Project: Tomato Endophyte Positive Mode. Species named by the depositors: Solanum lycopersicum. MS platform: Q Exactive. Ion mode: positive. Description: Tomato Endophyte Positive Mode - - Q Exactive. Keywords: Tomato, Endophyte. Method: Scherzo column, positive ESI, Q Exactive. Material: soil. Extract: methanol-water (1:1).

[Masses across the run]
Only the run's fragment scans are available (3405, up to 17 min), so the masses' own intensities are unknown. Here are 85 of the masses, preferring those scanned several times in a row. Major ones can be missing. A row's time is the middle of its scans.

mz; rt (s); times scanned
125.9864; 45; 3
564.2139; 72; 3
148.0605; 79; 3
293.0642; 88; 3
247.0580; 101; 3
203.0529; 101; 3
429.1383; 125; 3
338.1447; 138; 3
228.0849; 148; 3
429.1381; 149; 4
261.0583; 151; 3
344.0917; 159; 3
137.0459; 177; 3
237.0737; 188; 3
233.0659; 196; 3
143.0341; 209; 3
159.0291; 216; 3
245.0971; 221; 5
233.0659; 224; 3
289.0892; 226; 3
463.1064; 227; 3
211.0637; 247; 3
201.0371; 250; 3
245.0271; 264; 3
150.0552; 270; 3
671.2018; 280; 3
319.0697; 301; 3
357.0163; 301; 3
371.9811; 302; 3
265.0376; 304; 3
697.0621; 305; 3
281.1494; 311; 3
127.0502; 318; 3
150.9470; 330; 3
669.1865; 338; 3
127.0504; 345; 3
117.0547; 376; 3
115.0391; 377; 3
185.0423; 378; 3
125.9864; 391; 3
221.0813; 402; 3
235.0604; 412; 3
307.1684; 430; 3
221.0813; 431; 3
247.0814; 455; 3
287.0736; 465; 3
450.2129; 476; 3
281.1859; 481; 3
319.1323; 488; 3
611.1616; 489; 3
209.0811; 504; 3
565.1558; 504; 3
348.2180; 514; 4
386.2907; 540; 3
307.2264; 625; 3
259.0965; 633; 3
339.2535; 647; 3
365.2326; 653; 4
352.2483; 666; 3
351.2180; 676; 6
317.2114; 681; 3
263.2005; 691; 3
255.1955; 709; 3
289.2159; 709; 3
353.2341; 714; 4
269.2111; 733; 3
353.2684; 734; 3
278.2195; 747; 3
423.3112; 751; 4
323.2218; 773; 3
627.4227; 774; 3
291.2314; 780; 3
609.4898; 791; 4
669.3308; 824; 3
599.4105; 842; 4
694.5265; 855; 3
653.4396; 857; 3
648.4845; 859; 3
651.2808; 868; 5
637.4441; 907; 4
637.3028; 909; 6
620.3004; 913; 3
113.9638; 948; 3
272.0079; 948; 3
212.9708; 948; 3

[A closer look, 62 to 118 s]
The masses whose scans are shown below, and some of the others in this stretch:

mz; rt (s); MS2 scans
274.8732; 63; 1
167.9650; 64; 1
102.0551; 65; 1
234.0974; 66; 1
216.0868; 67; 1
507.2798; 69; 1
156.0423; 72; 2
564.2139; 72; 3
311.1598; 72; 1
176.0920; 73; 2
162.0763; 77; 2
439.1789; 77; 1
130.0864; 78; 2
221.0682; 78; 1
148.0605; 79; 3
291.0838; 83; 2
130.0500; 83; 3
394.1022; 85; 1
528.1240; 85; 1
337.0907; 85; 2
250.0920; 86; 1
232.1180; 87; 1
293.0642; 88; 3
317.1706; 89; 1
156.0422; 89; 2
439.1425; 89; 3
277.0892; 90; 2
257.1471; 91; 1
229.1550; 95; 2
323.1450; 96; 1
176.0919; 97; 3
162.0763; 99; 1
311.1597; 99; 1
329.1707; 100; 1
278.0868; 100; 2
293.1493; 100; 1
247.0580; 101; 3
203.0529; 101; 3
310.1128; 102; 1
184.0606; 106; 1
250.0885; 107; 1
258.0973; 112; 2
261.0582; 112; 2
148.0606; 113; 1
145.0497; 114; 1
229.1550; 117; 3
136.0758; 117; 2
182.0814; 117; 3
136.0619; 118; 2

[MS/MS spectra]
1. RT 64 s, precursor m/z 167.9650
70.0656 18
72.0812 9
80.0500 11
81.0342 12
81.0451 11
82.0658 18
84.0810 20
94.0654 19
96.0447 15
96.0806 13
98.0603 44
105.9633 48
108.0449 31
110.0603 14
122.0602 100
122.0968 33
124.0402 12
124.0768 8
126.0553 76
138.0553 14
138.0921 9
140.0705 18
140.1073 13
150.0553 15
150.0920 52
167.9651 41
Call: Formula: undetermined. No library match.

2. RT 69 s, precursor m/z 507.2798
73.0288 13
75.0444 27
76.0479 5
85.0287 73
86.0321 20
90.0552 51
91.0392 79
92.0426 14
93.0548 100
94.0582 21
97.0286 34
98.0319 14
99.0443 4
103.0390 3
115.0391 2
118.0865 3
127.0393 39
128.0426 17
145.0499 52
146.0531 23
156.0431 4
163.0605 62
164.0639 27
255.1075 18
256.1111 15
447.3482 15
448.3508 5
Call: Ion C24H43O11+, likely [M+H]+ of C24H42O11; structure open. Confidence 0.72.
Peaks: m/z 255.1075 C9H19O8+; m/z 163.0605 C6H11O5+; m/z 145.0499 C6H9O4+; m/z 127.0393 C6H7O3+; m/z 97.0286 C5H5O2+; m/z 93.0548 C3H9O3+; m/z 91.0392 C3H7O3+; m/z 85.0287 C4H5O2+; m/z 75.0444 C3H7O2+; m/z 73.0288 C3H5O2+

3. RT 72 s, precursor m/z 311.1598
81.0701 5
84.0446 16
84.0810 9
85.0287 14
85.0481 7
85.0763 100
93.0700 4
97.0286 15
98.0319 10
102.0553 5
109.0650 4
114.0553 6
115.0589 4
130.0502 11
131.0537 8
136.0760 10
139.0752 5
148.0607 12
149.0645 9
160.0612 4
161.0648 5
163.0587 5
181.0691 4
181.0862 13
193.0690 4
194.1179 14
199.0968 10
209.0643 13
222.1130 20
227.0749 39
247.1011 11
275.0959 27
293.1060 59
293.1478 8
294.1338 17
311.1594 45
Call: Precursor loses NH3 to 294.1338. By mass alone: 136.0760 C8H10NO+, 130.0502 C5H8NO3+, 114.0553 C5H8NO2+, 102.0553 C4H8NO2+, 97.0286 C5H5O2+, 85.0763 C4H9N2+, 85.0287 C4H5O2+, 84.0810 C5H10N+, 84.0446 C4H6NO+, 81.0701 C6H9+. Possible markers: 84.0446 (glutamate or glutamine fragment). Formula: undetermined. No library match.

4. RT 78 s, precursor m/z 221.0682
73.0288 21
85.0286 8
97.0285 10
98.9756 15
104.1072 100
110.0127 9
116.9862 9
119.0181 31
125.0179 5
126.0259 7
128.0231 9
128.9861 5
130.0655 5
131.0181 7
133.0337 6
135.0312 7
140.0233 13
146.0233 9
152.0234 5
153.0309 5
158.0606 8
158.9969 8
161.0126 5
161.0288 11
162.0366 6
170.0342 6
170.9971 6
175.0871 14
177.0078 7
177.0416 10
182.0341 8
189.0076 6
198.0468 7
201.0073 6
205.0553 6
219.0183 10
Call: By mass alone: 130.0655 C9H8N+, 104.1072 C5H14NO+, 97.0285 C5H5O2+, 85.0286 C4H5O2+, 73.0288 C3H5O2+. Possible markers: 104.1072 (choline). Formula: undetermined. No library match.

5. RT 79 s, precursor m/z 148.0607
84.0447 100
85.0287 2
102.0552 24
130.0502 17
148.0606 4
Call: C5H9NO4, seen as [M+H]+; assigned to glutamic acid, NC(CCC(=O)O)C(=O)O. Confidence 0.94. Likely class: Carboxylic acids and derivatives.
Peaks: m/z 148.0606 C5H10NO4+ (precursor); m/z 130.0502 C5H8NO3+ (loss of H2O); m/z 102.0552 C4H8NO2+ (loss of CH2O2); m/z 84.0447 C4H6NO+ (loss of CH2O2 + H2O)
Ranked candidates for C5H9NO4 [M+H]+: glutamic acid, NC(CCC(=O)O)C(=O)O, p=94%; none of these, p=6%

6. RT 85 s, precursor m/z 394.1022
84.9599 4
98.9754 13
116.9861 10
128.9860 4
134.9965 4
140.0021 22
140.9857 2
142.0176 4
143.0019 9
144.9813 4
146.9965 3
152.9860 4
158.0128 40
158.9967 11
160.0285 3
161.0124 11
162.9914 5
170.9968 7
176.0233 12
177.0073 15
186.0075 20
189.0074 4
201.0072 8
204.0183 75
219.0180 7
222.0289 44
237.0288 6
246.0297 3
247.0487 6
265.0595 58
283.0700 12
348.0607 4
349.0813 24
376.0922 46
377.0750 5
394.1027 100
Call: Reads as metal adduct ion. Confidence 0.84.

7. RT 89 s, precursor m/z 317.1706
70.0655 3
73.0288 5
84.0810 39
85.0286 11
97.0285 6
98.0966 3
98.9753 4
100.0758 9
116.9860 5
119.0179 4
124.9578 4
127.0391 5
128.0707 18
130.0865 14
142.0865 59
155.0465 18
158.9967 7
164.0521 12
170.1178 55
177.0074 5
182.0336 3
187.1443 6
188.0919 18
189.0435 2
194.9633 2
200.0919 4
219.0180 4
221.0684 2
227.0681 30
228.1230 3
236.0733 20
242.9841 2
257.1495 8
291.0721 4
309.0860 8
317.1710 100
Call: Ion formula C14H25N2O6+; adduct and structure open. Confidence 0.99. Likely class: Carboxylic acids and derivatives.
Peaks: m/z 317.1710 C14H25N2O6+ (precursor); m/z 257.1495 C12H21N2O4+ (loss of C2H4O2); m/z 228.1230 C11H18NO4+ (loss of C3H7NO2); m/z 200.0919 C9H14NO4+; m/z 188.0919 C8H14NO4+; m/z 187.1443 C9H19N2O2+; m/z 170.1178 C9H16NO2+; m/z 142.0865 C7H12NO2+; m/z 130.0865 C6H12NO2+; m/z 128.0707 C6H10NO2+; m/z 127.0391 C6H7O3+; m/z 100.0758 C5H10NO+; m/z 98.0966 C6H12N+; m/z 97.0285 C5H5O2+; m/z 85.0286 C4H5O2+; m/z 84.0810 C5H10N+; m/z 73.0288 C3H5O2+; m/z 70.0655 C4H8N+

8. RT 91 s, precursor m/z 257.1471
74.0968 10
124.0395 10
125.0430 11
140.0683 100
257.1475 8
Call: Best ion formula, uncertain: C10H22N2NaO4+. This ion alone may not settle the call. Confidence 0.75.
Peaks: m/z 257.1475 C10H22N2NaO4+ (precursor); m/z 140.0683 C5H11NNaO2+; m/z 124.0395 C6H6NO2+; m/z 74.0968 C4H12N+

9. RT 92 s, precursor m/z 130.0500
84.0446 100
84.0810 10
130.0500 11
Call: This mass peaks at the same time as that of scan 5, and the two masses fit one molecule, C5H9NO4, as [M+H]+ there and [M+H-H2O]+ here. That would make the ion C5H8NO3+.
Peaks: m/z 130.0500 C5H8NO3+ (precursor); m/z 84.0446 C4H6NO+ (loss of CH2O2)
Ranked candidates for C5H7NO3 [M+H]+: 4-Oxoproline, O=C1CNC(C(=O)O)C1, p=7%; Pyroglutamic acid, O=C1CCC(C(=O)O)N1, p=5%; none of these, p=88%

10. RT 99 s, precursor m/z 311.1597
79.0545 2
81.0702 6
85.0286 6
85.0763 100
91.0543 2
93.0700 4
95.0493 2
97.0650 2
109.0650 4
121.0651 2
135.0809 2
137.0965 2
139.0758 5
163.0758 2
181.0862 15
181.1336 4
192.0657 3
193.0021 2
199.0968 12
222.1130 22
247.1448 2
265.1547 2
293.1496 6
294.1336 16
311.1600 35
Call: Best ion formula, uncertain: C15H23N2O5+. Confidence 0.61.
Peaks: m/z 311.1600 C15H23N2O5+ (precursor); m/z 294.1336 C15H20NO5+ (loss of NH3); m/z 293.1496 C15H21N2O4+ (loss of H2O); m/z 222.1130 C12H16NO3+ (loss of C3H7NO2); m/z 199.0968 C10H15O4+; m/z 181.0862 C10H13O3+; m/z 139.0758 C8H11O2+; m/z 85.0763 C4H9N2+; m/z 85.0286 C4H5O2+; m/z 81.0702 C6H9+

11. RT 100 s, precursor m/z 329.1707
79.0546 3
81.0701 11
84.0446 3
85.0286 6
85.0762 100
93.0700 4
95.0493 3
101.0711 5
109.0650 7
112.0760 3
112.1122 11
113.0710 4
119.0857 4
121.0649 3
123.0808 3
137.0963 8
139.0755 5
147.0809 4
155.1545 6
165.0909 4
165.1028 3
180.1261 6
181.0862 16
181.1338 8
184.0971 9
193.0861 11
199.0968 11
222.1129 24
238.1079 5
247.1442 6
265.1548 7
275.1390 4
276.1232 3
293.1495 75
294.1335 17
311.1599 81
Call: Ion C15H25N2O6+, likely [M+H]+ of C15H24N2O6; structure open. Confidence 0.85.
Peaks: m/z 311.1599 C15H23N2O5+ (loss of H2O); m/z 294.1335 C15H20NO5+ (loss of H2O + NH3); m/z 293.1495 C15H21N2O4+ (loss of 2 H2O); m/z 265.1548 C14H21N2O3+ (loss of CH2O2 + H2O); m/z 247.1442 C14H19N2O2+; m/z 238.1079 C12H16NO4+ (loss of C3H9NO2); m/z 222.1129 C12H16NO3+; m/z 199.0968 C10H15O4+; m/z 193.0861 C11H13O3+; m/z 184.0971 C9H14NO3+; m/z 181.1338 C10H17N2O+; m/z 181.0862 C10H13O3+; m/z 165.0909 C10H13O2+; m/z 155.1545 C9H19N2+; m/z 139.0755 C8H11O2+; m/z 137.0963 C9H13O+; m/z 112.1122 C7H14N+; m/z 109.0650 C7H9O+; m/z 101.0711 C4H9N2O+; m/z 85.0762 C4H9N2+; m/z 85.0286 C4H5O2+; m/z 81.0701 C6H9+

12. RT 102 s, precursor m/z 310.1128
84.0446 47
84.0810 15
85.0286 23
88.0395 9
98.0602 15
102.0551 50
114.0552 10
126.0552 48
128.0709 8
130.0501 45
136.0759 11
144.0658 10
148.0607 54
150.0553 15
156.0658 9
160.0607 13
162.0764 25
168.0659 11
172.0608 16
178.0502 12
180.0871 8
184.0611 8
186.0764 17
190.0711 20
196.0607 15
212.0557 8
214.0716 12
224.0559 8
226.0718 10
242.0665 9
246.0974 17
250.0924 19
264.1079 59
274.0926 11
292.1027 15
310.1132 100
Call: Ion C11H20NO9+, likely [M+H]+ of C11H19NO9; structure open. Confidence 0.77. Likely class: Carboxylic acids and derivatives.
Peaks: m/z 310.1132 C11H20NO9+ (precursor); m/z 292.1027 C11H18NO8+ (loss of H2O); m/z 274.0926 C11H16NO7+ (loss of 2 H2O); m/z 264.1079 C10H18NO7+ (loss of CH2O2); m/z 250.0924 C9H16NO7+ (loss of C2H4O2); m/z 246.0974 C10H16NO6+ (loss of CH2O2 + H2O); m/z 242.0665 C10H12NO6+; m/z 226.0718 C10H12NO5+; m/z 224.0559 C10H10NO5+; m/z 214.0716 C9H12NO5+; m/z 212.0557 C9H10NO5+; m/z 196.0607 C9H10NO4+; m/z 190.0711 C7H12NO5+; m/z 186.0764 C8H12NO4+; m/z 184.0611 C8H10NO4+; m/z 180.0871 C6H14NO5+; m/z 178.0502 C9H8NO3+; m/z 172.0608 C7H10NO4+; m/z 168.0659 C8H10NO3+; m/z 162.0764 C6H12NO4+; m/z 160.0607 C6H10NO4+; m/z 156.0658 C7H10NO3+; m/z 150.0553 C8H8NO2+; m/z 148.0607 C5H10NO4+; m/z 144.0658 C6H10NO3+; m/z 136.0759 C8H10NO+; m/z 130.0501 C5H8NO3+; m/z 128.0709 C6H10NO2+; m/z 126.0552 C6H8NO2+; m/z 114.0552 C5H8NO2+; m/z 102.0551 C4H8NO2+; m/z 98.0602 C5H8NO+; m/z 88.0395 C3H6NO2+; m/z 85.0286 C4H5O2+; m/z 84.0810 C5H10N+; m/z 84.0446 C4H6NO+
Ranked candidates for C11H19NO9 [M+H]+: O=CC(NC(CCC(=O)O)C(=O)O)C(O)C(O)C(O)CO, p=11%; none of these, p=89%

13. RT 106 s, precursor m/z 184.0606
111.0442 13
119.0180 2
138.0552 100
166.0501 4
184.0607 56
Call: Ion formula C8H10NO4+; adduct and structure open. Confidence 1.00.
Peaks: m/z 184.0607 C8H10NO4+ (precursor); m/z 166.0501 C8H8NO3+ (loss of H2O); m/z 138.0552 C7H8NO2+ (loss of CH2O2); m/z 111.0442 C6H7O2+ (loss of C2H3NO2)

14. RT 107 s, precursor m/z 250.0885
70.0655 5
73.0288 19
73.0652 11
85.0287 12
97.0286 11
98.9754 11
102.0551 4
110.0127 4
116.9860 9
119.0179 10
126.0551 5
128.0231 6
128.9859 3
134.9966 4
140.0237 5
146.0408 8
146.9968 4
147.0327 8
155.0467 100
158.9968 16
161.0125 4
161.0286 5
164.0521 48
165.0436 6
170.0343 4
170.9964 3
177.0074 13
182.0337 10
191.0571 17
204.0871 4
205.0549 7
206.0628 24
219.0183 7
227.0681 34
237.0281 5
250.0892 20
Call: By mass alone: 97.0286 C5H5O2+, 85.0287 C4H5O2+, 73.0652 C4H9O+, 73.0288 C3H5O2+, 70.0655 C4H8N+. Formula: undetermined. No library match.

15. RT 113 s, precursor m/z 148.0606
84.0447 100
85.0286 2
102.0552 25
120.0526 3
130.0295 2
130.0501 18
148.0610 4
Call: Ion formula C5H10NO4+; adduct and structure open. Confidence 1.00. Likely class: Carboxylic acids and derivatives.
Peaks: m/z 148.0610 C5H10NO4+ (precursor); m/z 130.0501 C5H8NO3+ (loss of H2O); m/z 102.0552 C4H8NO2+ (loss of CH2O2); m/z 84.0447 C4H6NO+ (loss of CH2O2 + H2O)

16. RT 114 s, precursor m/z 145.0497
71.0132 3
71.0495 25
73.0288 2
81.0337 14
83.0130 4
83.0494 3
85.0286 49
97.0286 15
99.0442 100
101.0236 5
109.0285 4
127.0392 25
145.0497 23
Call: Ion formula C6H9O4+; adduct and structure open. Confidence 1.00.
Peaks: m/z 145.0497 C6H9O4+ (precursor); m/z 127.0392 C6H7O3+ (loss of H2O); m/z 109.0285 C6H5O2+ (loss of 2 H2O); m/z 101.0236 C4H5O3+ (loss of C2H4O); m/z 99.0442 C5H7O2+ (loss of CH2O2); m/z 97.0286 C5H5O2+ (loss of CH4O2); m/z 85.0286 C4H5O2+ (loss of C2H4O2); m/z 83.0130 C4H3O2+ (loss of C2H6O2); m/z 81.0337 C5H5O+ (loss of CH2O2 + H2O); m/z 71.0495 C4H7O+ (loss of C2H2O3)

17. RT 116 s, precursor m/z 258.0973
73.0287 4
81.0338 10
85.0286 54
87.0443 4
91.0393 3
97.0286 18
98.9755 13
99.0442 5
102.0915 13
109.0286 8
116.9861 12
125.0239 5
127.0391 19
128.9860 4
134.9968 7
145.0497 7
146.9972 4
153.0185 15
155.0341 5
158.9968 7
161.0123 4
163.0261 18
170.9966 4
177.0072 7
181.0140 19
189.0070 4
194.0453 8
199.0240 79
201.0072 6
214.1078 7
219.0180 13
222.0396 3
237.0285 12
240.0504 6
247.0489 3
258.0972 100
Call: Best ion formula, uncertain: C11H16NO6+. Confidence 0.78.
Peaks: m/z 258.0972 C11H16NO6+ (precursor); m/z 214.1078 C10H16NO4+ (loss of CO2); m/z 199.0240 C8H7O6+ (loss of C3H9N); m/z 194.0453 C9H8NO4+; m/z 181.0140 C8H5O5+; m/z 163.0261 C8H5NO3+•; m/z 155.0341 C7H7O4+; m/z 153.0185 C7H5O4+; m/z 145.0497 C6H9O4+; m/z 127.0391 C6H7O3+; m/z 125.0239 C6H5O3+; m/z 109.0286 C6H5O2+; m/z 102.0915 C5H12NO+; m/z 99.0442 C5H7O2+; m/z 97.0286 C5H5O2+; m/z 91.0393 C3H7O3+; m/z 87.0443 C4H7O2+; m/z 85.0286 C4H5O2+; m/z 81.0338 C5H5O+; m/z 73.0287 C3H5O2+

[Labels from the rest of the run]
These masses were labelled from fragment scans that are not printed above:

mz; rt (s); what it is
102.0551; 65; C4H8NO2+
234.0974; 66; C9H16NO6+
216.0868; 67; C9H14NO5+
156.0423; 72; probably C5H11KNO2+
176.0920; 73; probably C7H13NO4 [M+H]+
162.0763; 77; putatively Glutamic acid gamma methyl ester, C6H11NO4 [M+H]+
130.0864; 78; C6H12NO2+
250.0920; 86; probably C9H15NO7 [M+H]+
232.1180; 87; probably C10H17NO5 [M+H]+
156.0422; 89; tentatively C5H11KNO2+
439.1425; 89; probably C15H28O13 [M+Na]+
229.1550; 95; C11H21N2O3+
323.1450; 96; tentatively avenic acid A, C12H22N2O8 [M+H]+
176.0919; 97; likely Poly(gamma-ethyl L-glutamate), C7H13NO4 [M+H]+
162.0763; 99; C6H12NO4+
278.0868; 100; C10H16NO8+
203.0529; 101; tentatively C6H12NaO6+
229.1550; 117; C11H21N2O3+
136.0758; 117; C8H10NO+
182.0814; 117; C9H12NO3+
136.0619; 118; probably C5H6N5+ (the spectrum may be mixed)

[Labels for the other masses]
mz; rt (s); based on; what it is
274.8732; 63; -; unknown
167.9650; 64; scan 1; unknown
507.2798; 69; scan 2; probably C24H42O11 [M+H]+
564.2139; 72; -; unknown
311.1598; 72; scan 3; unknown
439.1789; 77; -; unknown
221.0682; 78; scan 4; unknown
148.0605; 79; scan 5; glutamic acid, C5H9NO4 [M+H]+
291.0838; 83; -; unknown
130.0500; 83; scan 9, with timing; probably [M+H-H2O]+ of the molecule that gives 148.0605 (glutamic acid)
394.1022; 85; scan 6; probably a metal adduct ion
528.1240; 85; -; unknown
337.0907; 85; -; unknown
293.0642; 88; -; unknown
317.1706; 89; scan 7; C14H25N2O6+
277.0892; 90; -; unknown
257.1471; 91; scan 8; tentatively C10H22N2NaO4+
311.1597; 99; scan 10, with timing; probably [M+H-H2O]+ of the molecule that gives 329.1707 (C15H24N2O6)
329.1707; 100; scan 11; probably C15H24N2O6 [M+H]+
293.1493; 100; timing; probably [M+H-2H2O]+ of the molecule that gives 329.1707 (C15H24N2O6)
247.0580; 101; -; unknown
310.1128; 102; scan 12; probably C11H19NO9 [M+H]+
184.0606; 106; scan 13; C8H10NO4+
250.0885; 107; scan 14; unknown
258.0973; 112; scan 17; tentatively C11H16NO6+
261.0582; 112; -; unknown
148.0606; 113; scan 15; C5H10NO4+
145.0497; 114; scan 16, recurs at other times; C6H9O4+ (perhaps background, or a peak's tail)

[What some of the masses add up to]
- At 79 s, 2 masses probably come from one molecule, glutamic acid (C5H9NO4): 148.0605 [M+H]+ and 130.0500 [M+H-H2O]+.
- At 100 s, 3 masses probably come from one molecule, C15H24N2O6: 329.1707 [M+H]+, 311.1597 [M+H-H2O]+ and 293.1493 [M+H-2H2O]+.